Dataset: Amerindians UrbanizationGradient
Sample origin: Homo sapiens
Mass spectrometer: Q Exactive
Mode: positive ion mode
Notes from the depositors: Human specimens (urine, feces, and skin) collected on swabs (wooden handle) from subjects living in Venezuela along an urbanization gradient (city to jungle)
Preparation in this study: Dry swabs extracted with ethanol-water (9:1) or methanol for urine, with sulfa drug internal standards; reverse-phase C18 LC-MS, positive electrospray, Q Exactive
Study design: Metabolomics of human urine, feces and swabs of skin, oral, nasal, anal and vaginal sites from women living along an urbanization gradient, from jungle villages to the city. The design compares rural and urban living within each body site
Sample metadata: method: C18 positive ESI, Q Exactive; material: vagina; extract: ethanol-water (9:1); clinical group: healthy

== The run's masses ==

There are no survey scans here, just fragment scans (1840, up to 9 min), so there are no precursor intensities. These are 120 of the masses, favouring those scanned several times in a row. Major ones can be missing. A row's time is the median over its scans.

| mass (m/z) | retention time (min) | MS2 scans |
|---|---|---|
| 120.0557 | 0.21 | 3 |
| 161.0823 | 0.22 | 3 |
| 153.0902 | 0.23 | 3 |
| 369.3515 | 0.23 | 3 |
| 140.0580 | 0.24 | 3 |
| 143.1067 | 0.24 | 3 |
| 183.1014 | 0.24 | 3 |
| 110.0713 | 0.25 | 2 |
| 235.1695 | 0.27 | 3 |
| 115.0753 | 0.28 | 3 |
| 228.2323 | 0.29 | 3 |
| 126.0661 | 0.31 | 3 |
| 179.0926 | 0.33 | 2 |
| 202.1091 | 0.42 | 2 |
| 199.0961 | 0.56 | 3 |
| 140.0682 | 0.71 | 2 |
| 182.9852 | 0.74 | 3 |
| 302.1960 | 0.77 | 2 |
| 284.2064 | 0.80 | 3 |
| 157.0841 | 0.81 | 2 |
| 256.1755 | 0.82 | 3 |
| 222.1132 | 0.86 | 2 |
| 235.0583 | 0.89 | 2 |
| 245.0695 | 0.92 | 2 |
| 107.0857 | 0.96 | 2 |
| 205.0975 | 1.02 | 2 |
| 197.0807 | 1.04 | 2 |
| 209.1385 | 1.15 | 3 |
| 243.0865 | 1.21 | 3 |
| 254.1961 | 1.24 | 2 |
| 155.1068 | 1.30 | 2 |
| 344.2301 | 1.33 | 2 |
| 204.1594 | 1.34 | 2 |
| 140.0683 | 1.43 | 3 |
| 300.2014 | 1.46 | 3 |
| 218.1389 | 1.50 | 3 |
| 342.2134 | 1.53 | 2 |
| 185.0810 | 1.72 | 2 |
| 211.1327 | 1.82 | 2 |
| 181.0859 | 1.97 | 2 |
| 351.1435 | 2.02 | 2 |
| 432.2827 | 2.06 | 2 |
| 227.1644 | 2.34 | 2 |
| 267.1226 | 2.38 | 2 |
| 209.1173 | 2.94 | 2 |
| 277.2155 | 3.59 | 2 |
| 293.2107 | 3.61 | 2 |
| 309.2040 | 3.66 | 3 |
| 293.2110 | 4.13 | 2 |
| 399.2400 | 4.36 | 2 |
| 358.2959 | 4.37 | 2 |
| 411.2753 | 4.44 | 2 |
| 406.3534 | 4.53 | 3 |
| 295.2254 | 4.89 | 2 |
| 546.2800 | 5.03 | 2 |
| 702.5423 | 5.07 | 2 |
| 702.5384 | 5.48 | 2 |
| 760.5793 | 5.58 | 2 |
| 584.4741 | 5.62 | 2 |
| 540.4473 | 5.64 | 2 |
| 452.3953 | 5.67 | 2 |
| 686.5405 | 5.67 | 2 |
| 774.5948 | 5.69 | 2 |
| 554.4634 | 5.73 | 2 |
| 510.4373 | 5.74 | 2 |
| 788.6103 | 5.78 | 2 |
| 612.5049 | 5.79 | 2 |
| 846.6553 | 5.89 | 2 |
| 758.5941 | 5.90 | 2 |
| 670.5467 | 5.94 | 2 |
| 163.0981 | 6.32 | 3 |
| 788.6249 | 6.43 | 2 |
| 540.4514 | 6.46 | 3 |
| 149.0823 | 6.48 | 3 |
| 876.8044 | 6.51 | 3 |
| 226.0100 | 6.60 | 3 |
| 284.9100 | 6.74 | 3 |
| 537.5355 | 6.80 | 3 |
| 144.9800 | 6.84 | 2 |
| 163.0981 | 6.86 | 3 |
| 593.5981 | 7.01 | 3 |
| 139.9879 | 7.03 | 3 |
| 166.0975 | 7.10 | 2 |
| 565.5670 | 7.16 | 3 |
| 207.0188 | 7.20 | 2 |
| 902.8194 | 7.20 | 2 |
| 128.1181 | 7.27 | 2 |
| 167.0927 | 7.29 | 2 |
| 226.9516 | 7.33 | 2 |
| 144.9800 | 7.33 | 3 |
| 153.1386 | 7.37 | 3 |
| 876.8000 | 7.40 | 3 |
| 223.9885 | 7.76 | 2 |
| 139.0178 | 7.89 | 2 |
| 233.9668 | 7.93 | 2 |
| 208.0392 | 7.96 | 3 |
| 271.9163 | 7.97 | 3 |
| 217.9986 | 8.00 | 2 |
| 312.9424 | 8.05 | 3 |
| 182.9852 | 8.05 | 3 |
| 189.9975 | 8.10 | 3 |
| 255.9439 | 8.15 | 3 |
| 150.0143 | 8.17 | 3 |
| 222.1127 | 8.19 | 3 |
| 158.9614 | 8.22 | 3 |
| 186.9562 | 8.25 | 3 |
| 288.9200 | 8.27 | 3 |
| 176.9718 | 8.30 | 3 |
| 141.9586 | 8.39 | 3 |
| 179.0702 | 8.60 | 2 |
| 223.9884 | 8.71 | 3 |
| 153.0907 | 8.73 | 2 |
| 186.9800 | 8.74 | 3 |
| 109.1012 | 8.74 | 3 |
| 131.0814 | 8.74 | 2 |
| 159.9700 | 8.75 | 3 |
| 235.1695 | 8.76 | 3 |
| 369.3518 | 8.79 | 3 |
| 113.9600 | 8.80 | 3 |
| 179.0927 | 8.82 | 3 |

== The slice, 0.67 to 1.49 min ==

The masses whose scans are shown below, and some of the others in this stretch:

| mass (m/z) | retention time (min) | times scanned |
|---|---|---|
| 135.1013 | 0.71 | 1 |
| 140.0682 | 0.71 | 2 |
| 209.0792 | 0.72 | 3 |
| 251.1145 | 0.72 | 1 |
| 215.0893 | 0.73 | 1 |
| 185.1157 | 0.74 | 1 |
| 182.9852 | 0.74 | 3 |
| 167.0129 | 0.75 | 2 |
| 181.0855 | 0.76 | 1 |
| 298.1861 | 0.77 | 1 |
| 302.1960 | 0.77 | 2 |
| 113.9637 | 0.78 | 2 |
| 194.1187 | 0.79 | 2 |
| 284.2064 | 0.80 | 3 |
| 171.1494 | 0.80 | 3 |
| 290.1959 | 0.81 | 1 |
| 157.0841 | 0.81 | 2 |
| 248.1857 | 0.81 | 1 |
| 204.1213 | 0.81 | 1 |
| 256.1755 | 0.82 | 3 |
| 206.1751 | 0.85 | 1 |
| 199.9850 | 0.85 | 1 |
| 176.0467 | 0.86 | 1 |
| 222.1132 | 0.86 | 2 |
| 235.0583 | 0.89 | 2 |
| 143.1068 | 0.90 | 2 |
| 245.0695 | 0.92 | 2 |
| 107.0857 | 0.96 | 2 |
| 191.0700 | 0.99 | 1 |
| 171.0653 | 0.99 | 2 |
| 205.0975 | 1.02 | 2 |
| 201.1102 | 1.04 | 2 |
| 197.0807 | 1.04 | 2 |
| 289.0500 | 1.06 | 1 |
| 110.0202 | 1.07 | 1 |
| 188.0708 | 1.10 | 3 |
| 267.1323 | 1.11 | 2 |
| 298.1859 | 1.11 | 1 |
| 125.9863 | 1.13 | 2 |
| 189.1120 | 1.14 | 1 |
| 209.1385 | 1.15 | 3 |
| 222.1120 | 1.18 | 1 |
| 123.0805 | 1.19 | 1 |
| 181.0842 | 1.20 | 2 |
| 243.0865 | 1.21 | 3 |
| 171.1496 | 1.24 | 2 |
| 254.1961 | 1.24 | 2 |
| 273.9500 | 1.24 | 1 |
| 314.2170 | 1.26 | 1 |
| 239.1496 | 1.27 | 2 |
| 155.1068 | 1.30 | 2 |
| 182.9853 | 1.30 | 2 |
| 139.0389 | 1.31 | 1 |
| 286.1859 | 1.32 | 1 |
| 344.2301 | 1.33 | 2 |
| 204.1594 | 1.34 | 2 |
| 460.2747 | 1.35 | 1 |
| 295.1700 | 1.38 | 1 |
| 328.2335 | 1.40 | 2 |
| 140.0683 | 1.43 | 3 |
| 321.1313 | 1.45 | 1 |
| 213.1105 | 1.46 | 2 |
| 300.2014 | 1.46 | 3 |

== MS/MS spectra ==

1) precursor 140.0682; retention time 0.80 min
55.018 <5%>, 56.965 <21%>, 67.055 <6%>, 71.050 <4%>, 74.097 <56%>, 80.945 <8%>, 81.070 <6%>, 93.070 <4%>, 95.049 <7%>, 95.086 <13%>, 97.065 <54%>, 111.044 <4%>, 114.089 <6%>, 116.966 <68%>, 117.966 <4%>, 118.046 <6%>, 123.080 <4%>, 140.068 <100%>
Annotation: Ion formula probably C5H11NNaO2+. The call may need more than this one scan. Some main peaks are unassigned, so the spectrum may be mixed.

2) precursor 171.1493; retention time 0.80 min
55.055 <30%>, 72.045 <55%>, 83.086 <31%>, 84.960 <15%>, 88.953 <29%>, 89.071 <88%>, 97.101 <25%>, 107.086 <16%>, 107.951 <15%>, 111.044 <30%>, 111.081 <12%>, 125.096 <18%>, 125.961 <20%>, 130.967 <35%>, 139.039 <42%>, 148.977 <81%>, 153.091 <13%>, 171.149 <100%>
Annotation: [M+H]+ of C9H18N2O; best candidate, uncertain: 3-Cyclohexyl-1,1-dimethylurea, CN(C)C(=O)NC1CCCCC1.
Candidates for C9H18N2O [M+H]+, with the chance of each:
3-Cyclohexyl-1,1-dimethylurea, CN(C)C(=O)NC1CCCCC1: 57%
N,N,4,4,6-pentamethyl-5,6-dihydro-1,3-oxazin-2-amine, CC1CC(C)(C)N=C(N(C)C)O1: 3%
other: 40%
Assigned peaks:
171.149: C9H19N2O+ precursor
125.096: C8H13O+ (loss of CH6N2)
111.081: C7H11O+ (loss of C2H8N2)
107.086: C8H11+
97.101: C7H13+ (loss of C2H6N2O)
89.071: C3H9N2O+ (loss of C6H10)
83.086: C6H11+ (loss of C3H8N2O)
72.045: C3H6NO+ (loss of C6H13N)
55.055: C4H7+ (loss of C5H12N2O)

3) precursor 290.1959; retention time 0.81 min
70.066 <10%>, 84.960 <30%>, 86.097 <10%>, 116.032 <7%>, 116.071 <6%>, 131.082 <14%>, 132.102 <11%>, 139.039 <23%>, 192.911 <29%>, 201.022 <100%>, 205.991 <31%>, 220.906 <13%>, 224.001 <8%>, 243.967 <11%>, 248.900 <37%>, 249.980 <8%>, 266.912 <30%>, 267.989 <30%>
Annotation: Ion formula probably C14H28NO5+. A better scan would help confirm this. Some main peaks are unassigned, so the spectrum may be mixed.

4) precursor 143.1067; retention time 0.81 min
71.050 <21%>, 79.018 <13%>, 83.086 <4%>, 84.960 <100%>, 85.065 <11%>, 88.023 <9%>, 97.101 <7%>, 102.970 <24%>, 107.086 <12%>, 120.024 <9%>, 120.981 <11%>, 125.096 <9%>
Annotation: Ion formula C8H15O2+; adduct and structure open. Some main peaks are unassigned, so the spectrum may be mixed.

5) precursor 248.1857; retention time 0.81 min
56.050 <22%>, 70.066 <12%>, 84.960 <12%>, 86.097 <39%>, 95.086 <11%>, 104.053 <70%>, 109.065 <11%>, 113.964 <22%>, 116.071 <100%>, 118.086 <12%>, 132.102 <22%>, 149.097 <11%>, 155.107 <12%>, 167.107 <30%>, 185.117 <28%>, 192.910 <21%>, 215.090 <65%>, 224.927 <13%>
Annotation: Ion formula probably C12H26NO4+.
Assigned peaks:
185.117: C10H17O3+
167.107: C10H15O2+
155.107: C9H15O2+
149.097: C10H13O+
109.065: C7H9O+
95.086: C7H11+

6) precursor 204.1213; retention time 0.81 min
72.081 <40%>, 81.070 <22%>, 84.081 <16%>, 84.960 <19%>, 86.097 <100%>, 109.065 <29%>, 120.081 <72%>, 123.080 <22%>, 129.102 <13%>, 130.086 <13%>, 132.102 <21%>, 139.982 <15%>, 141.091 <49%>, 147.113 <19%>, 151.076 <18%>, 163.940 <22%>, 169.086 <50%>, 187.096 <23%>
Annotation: Fragments with one fitting formula: 147.113 C6H15N2O2+, 132.102 C6H14NO2+, 129.102 C6H13N2O+, 86.097 C5H12N+, 84.081 C5H10N+. Commonly read as 86.097 (leucine or isoleucine immonium), 84.081 (lysine or pipecolate immonium), though other structures fit. No confident formula. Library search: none.

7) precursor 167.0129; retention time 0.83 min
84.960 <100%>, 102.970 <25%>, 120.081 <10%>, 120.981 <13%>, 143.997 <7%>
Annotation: Reads as calcium adduct ion (CaC5H7N2O2+). A better scan would help confirm this.

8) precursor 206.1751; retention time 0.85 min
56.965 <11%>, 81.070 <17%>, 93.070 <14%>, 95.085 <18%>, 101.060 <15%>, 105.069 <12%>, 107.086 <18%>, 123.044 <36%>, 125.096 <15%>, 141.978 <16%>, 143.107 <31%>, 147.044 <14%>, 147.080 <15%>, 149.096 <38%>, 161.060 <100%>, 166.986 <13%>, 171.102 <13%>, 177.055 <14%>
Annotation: Ion formula probably C10H24NO3+. Some main peaks are unassigned, so the spectrum may be mixed.

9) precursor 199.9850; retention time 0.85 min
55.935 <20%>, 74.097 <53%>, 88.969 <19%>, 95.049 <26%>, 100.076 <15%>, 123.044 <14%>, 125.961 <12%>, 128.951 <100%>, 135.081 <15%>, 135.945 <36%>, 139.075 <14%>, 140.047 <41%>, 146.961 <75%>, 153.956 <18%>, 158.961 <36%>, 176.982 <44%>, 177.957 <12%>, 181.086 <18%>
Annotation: Likely inorganic or metal-containing ion.

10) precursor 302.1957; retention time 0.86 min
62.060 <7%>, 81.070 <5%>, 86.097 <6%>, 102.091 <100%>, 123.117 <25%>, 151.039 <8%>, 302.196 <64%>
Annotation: [M+H]+ of C15H27NO5; best candidate, uncertain: CC1(C)CC(OC(=O)CCC(=O)O)CC(C)(C)N1CCO.
Candidates for C15H27NO5 [M+H]+, with the chance of each:
CC1(C)CC(OC(=O)CCC(=O)O)CC(C)(C)N1CCO: 64%
CC1(C)CC(O)CC(C)(C)N1CCOC(=O)CCC(=O)O: 5%
CCON1C(C)(C)CC(OC(=O)CCC(=O)O)CC1(C)C: 4%
CC(O)N1C(C)(C)CC(OC(=O)CCC(=O)O)CC1(C)C: 3%
other: 24%
Assigned peaks:
302.196: C15H28NO5+ precursor
151.039: C8H7O3+
123.117: C9H15+ (loss of C6H13NO5)
102.091: C5H12NO+
86.097: C5H12N+
81.070: C6H9+
62.060: C2H8NO+

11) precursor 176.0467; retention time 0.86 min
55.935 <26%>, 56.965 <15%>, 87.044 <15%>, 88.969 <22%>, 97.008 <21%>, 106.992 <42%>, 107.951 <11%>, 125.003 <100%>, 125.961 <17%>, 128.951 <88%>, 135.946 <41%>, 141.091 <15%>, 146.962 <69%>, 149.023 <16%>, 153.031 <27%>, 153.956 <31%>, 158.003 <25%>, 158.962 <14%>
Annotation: Fragments with one fitting formula: 87.044 C4H7O2+. No confident formula. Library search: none.

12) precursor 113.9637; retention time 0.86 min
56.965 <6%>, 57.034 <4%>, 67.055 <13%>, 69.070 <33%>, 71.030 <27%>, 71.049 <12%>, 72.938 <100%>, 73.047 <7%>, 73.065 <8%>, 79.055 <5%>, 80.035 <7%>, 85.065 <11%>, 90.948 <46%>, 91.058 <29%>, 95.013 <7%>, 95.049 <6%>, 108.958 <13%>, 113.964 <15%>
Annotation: Reads as iron adduct ion (FeC2H4NO+). A better scan would help confirm this.

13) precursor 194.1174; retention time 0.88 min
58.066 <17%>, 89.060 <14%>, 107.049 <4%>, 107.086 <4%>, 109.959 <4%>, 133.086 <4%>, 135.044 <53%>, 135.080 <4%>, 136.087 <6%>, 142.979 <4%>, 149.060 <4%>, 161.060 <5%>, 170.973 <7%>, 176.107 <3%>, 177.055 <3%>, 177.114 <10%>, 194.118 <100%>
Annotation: Likely formula C11H15NO2 ([M+H]+, ion C11H16NO2+).
Assigned peaks:
194.118: C11H16NO2+ precursor
176.107: C11H14NO+ (loss of H2O)
149.060: C9H9O2+ (loss of C2H7N)
135.080: C9H11O+ (loss of C2H5NO)
135.044: C8H7O2+ (loss of C3H9N)
107.086: C8H11+ (loss of C3H5NO2)
107.049: C7H7O+ (loss of C4H9NO)
58.066: C3H8N+ (loss of C8H8O2)

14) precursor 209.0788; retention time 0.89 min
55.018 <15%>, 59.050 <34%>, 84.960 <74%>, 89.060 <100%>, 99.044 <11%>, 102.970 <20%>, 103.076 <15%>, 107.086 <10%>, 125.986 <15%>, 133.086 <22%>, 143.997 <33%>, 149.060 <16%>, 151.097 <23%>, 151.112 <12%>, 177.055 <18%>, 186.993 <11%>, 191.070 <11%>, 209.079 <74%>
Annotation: Likely formula C9H14O4 ([M+Na]+, ion C9H14NaO4+). This ion alone may not settle the call.
Assigned peaks:
209.079: C9H14NaO4+ precursor
149.060: C9H9O2+
133.086: C6H13O3+ (loss of C3HNaO)
107.086: C8H11+ (loss of CH3NaO4)
103.076: C5H11O2+ (loss of C4H3NaO2)
99.044: C5H7O2+ (loss of C4H7NaO2)
89.060: C4H9O2+ (loss of C5H5NaO2)
59.050: C3H7O+ (loss of C6H7NaO3)
55.018: C3H3O+ (loss of C6H11NaO3)

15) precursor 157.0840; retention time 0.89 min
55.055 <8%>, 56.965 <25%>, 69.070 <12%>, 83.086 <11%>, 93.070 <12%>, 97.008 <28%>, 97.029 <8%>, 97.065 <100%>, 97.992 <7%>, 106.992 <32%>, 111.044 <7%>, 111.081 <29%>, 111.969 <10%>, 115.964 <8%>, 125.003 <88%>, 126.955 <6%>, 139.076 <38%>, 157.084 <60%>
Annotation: Ion formula probably C6H14NaO3+. A better scan would help confirm this.

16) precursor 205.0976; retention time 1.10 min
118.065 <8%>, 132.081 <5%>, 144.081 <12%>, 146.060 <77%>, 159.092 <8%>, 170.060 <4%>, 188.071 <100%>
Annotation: C11H12N2O2, seen as [M+H]+. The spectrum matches Tryptophan, NC(Cc1c[nH]c2ccccc12)C(=O)O (MSI level 2). The spectrum does not separate it from O=C(O)CNCc1c[nH]c2ccccc12. Belongs to Organoheterocyclic compounds > Indoles and derivatives.
Assigned peaks:
188.071: C11H10NO2+ (loss of NH3)
170.060: C11H8NO+ (loss of H2O + NH3)
159.092: C10H11N2+ (loss of CH2O2)
146.060: C9H8NO+ (loss of C2H5NO)
144.081: C10H10N+ (loss of CH3NO2)
132.081: C9H10N+ (loss of C2H3NO2)
118.065: C8H8N+ (loss of C3H5NO2)

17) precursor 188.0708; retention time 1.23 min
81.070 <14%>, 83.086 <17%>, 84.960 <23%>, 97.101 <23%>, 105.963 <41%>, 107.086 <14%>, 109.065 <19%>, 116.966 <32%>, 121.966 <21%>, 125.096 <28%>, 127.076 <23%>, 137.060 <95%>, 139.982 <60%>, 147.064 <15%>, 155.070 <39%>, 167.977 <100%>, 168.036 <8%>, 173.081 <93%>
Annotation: Appears at about the same time as scan 16, and the two masses fit one molecule, C11H12N2O2, as [M+H]+ there and [M+H-NH3]+ here. So this ion is probably C11H10NO2+.

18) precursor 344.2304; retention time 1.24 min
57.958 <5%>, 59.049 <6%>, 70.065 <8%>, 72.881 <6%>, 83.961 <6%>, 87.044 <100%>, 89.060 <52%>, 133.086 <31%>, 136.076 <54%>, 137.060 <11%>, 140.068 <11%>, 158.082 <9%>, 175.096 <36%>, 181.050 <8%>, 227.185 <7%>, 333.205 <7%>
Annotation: Fragments with one fitting formula: 136.076 C8H10NO+, 89.060 C4H9O2+, 87.044 C4H7O2+, 70.065 C4H8N+, 59.049 C3H7O+. Commonly read as 136.076 (tyrosine immonium), 89.060 (polyethylene glycol unit), though other structures fit. No confident formula. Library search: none.

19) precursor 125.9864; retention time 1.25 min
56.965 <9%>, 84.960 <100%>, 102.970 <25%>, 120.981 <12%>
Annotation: Reads as calcium adduct ion (CaC3H4NO2+).

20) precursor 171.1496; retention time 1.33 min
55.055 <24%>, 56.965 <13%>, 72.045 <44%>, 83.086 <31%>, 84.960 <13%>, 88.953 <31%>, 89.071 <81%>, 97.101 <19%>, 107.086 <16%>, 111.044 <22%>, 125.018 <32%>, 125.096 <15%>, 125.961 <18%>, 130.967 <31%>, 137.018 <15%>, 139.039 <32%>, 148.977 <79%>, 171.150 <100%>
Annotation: [M+H]+ of C9H18N2O; a weak lead is 3-Cyclohexyl-1,1-dimethylurea, CN(C)C(=O)NC1CCCCC1 or something close to it. Some main peaks are unassigned, so the spectrum may be mixed.

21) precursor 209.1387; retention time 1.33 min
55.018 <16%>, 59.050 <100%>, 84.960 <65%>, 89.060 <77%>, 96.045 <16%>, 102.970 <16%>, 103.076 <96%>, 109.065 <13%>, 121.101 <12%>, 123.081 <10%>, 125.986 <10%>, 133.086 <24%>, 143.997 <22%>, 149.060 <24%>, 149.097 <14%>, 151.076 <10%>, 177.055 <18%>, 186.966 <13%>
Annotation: [M+H]+ of C9H20O5; a weak lead is COCCOCCOCCOCCO or something close to it.
Candidates for C9H20O5 [M+H]+, with the chance of each:
COCCOCCOCCOCCO: 42%
other: 58%
Assigned peaks:
133.086: C6H13O3+ (loss of C3H8O2)
123.081: C8H11O+
109.065: C7H9O+
103.076: C5H11O2+ (loss of C4H10O3)
89.060: C4H9O2+ (loss of C5H12O3)
59.050: C3H7O+ (loss of C6H14O4)
55.018: C3H3O+

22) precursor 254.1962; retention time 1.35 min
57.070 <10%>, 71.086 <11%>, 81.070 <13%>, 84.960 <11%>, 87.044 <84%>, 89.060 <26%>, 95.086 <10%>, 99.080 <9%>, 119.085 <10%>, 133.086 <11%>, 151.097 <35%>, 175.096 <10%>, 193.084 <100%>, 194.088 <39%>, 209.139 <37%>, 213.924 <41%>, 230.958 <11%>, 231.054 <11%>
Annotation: Likely formula C11H24O5 ([M+NH4]+, ion C11H28NO5+).
Assigned peaks:
209.139: C9H21O5+ (loss of C2H7N)
151.097: C6H15O4+ (loss of C5H13NO)
133.086: C6H13O3+
119.085: C9H11+
99.080: C6H11O+
95.086: C7H11+
89.060: C4H9O2+
87.044: C4H7O2+
81.070: C6H9+
71.086: C5H11+
57.070: C4H9+

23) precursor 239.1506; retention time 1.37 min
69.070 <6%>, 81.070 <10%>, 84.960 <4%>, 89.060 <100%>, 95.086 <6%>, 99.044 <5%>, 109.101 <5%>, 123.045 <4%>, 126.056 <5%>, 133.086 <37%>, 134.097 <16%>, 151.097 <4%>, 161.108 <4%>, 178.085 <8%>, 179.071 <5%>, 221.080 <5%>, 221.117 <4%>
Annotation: Fragments with one fitting formula: 134.097 C9H12N+, 95.086 C7H11+, 89.060 C4H9O2+, 81.070 C6H9+, 69.070 C5H9+. Commonly read as 89.060 (polyethylene glycol unit), though other structures fit. No confident formula. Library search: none.

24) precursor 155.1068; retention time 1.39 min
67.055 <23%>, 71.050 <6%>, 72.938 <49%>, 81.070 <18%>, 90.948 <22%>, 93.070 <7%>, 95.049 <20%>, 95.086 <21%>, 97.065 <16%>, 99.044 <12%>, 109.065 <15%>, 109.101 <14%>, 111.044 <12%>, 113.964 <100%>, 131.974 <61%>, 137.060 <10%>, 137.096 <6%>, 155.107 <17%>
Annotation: Likely formula C9H14O2 ([M+H]+, ion C9H15O2+). Some main peaks are unassigned, so the spectrum may be mixed.

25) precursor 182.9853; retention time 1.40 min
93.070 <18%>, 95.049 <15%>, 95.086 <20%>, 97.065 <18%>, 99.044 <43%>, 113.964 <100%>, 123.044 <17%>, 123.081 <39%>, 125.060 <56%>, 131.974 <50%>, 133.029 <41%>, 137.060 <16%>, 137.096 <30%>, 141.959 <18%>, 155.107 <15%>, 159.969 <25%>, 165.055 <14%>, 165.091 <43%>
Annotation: Reads as iron adduct ion (FeC5H7N2O2+).

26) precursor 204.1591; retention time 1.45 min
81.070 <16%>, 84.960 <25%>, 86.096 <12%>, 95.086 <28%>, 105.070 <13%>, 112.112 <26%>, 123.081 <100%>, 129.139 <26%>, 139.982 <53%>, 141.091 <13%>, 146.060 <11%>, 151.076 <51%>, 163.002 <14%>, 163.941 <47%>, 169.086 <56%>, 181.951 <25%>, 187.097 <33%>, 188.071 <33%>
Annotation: Ion formula C10H22NO3+; adduct and structure open. Some main peaks are unassigned, so the spectrum may be mixed.

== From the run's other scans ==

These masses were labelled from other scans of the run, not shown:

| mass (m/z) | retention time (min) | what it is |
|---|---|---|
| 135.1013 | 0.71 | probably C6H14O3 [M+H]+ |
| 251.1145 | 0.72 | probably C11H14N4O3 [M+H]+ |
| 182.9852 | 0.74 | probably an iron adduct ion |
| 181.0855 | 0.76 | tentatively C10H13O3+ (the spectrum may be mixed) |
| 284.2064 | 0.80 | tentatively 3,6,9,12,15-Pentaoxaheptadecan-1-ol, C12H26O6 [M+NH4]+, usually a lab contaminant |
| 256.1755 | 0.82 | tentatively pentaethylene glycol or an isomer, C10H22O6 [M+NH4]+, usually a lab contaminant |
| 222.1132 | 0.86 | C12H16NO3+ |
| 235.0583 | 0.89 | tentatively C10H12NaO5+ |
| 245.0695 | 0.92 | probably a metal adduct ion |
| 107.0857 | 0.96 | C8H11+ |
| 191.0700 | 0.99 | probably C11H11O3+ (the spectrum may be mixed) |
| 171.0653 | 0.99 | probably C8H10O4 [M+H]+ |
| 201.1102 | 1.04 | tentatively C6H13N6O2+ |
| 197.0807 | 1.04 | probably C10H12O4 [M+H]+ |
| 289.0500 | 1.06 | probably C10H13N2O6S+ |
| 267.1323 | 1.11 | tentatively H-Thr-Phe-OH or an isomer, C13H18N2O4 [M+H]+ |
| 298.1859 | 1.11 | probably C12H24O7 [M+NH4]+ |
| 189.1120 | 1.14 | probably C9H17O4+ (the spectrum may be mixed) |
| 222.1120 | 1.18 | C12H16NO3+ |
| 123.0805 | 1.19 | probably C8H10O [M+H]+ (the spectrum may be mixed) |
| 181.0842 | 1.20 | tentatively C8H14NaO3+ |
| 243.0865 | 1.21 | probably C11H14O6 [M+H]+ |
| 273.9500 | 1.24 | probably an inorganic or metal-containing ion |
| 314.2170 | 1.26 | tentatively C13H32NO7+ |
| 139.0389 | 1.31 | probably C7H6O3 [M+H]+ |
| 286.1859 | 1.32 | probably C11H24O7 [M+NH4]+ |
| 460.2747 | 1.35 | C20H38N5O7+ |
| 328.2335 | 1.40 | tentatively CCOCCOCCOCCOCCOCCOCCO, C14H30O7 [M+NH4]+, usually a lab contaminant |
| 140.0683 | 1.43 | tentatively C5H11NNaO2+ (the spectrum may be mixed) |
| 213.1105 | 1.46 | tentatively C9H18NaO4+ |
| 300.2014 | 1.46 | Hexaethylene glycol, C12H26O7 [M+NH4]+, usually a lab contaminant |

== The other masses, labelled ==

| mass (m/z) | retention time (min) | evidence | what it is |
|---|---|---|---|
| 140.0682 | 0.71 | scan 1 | tentatively C5H11NNaO2+ (the spectrum may be mixed) |
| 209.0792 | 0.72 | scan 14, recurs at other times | probably C9H14O4 [M+Na]+ (perhaps background, or a peak's tail) |
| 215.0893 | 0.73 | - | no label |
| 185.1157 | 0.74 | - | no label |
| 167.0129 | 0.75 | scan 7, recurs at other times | probably a calcium adduct ion (perhaps background, or a peak's tail) |
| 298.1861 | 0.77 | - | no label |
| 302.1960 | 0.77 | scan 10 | tentatively CC1(C)CC(OC(=O)CCC(=O)O)CC(C)(C)N1CCO, C15H27NO5 [M+H]+, usually a lab contaminant |
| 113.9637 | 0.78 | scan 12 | probably an iron adduct ion |
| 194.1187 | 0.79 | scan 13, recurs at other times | probably C11H15NO2 [M+H]+ (perhaps background, or a peak's tail) |
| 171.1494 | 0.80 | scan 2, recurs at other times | tentatively 3-Cyclohexyl-1,1-dimethylurea, C9H18N2O [M+H]+ (perhaps background, or a peak's tail) |
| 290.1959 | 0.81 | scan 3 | tentatively C14H28NO5+ (the spectrum may be mixed) |
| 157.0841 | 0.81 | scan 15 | tentatively C6H14NaO3+ |
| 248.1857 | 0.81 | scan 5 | tentatively C12H26NO4+ |
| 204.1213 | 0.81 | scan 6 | no label |
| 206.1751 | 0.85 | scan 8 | tentatively C10H24NO3+ (the spectrum may be mixed) |
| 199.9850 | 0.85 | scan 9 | probably an inorganic or metal-containing ion |
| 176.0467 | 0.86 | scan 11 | no label |
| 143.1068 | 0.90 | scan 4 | probably C8H15O2+ (the spectrum may be mixed) |
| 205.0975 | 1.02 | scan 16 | putatively Tryptophan or an isomer, C11H12N2O2 [M+H]+ |
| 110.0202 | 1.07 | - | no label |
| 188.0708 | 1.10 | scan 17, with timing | probably [M+H-NH3]+ of the molecule that gives 205.0975 (putatively Tryptophan or an isomer) |
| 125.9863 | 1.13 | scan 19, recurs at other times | probably a calcium adduct ion (perhaps background, or a peak's tail) |
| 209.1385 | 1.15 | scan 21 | tentatively COCCOCCOCCOCCO or an isomer, C9H20O5 [M+H]+, usually a lab contaminant |
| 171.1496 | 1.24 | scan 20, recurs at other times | tentatively 3-Cyclohexyl-1,1-dimethylurea or an isomer, C9H18N2O [M+H]+ (the spectrum may be mixed) (perhaps background, or a peak's tail) |
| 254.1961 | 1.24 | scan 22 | probably C11H24O5 [M+NH4]+ |
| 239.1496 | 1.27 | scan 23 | no label |
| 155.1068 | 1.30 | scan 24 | probably C9H14O2 [M+H]+ (the spectrum may be mixed) |
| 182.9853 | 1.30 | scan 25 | probably an iron adduct ion |
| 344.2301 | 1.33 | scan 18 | no label |
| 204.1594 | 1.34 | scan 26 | probably C10H22NO3+ (the spectrum may be mixed) |
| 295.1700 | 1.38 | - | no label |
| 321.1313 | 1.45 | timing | probably [M+K]+ of the molecule that gives 300.2014 (Hexaethylene glycol), usually a lab contaminant |

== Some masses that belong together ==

- At 1.02 min, 2 masses probably come from one molecule, putatively Tryptophan or an isomer (C11H12N2O2): 205.0975 [M+H]+ and 188.0708 [M+H-NH3]+.
- At 1.46 min, 2 masses probably come from one molecule, Hexaethylene glycol (C12H26O7), usually a lab contaminant: 300.2014 [M+NH4]+ and 321.1313 [M+K]+.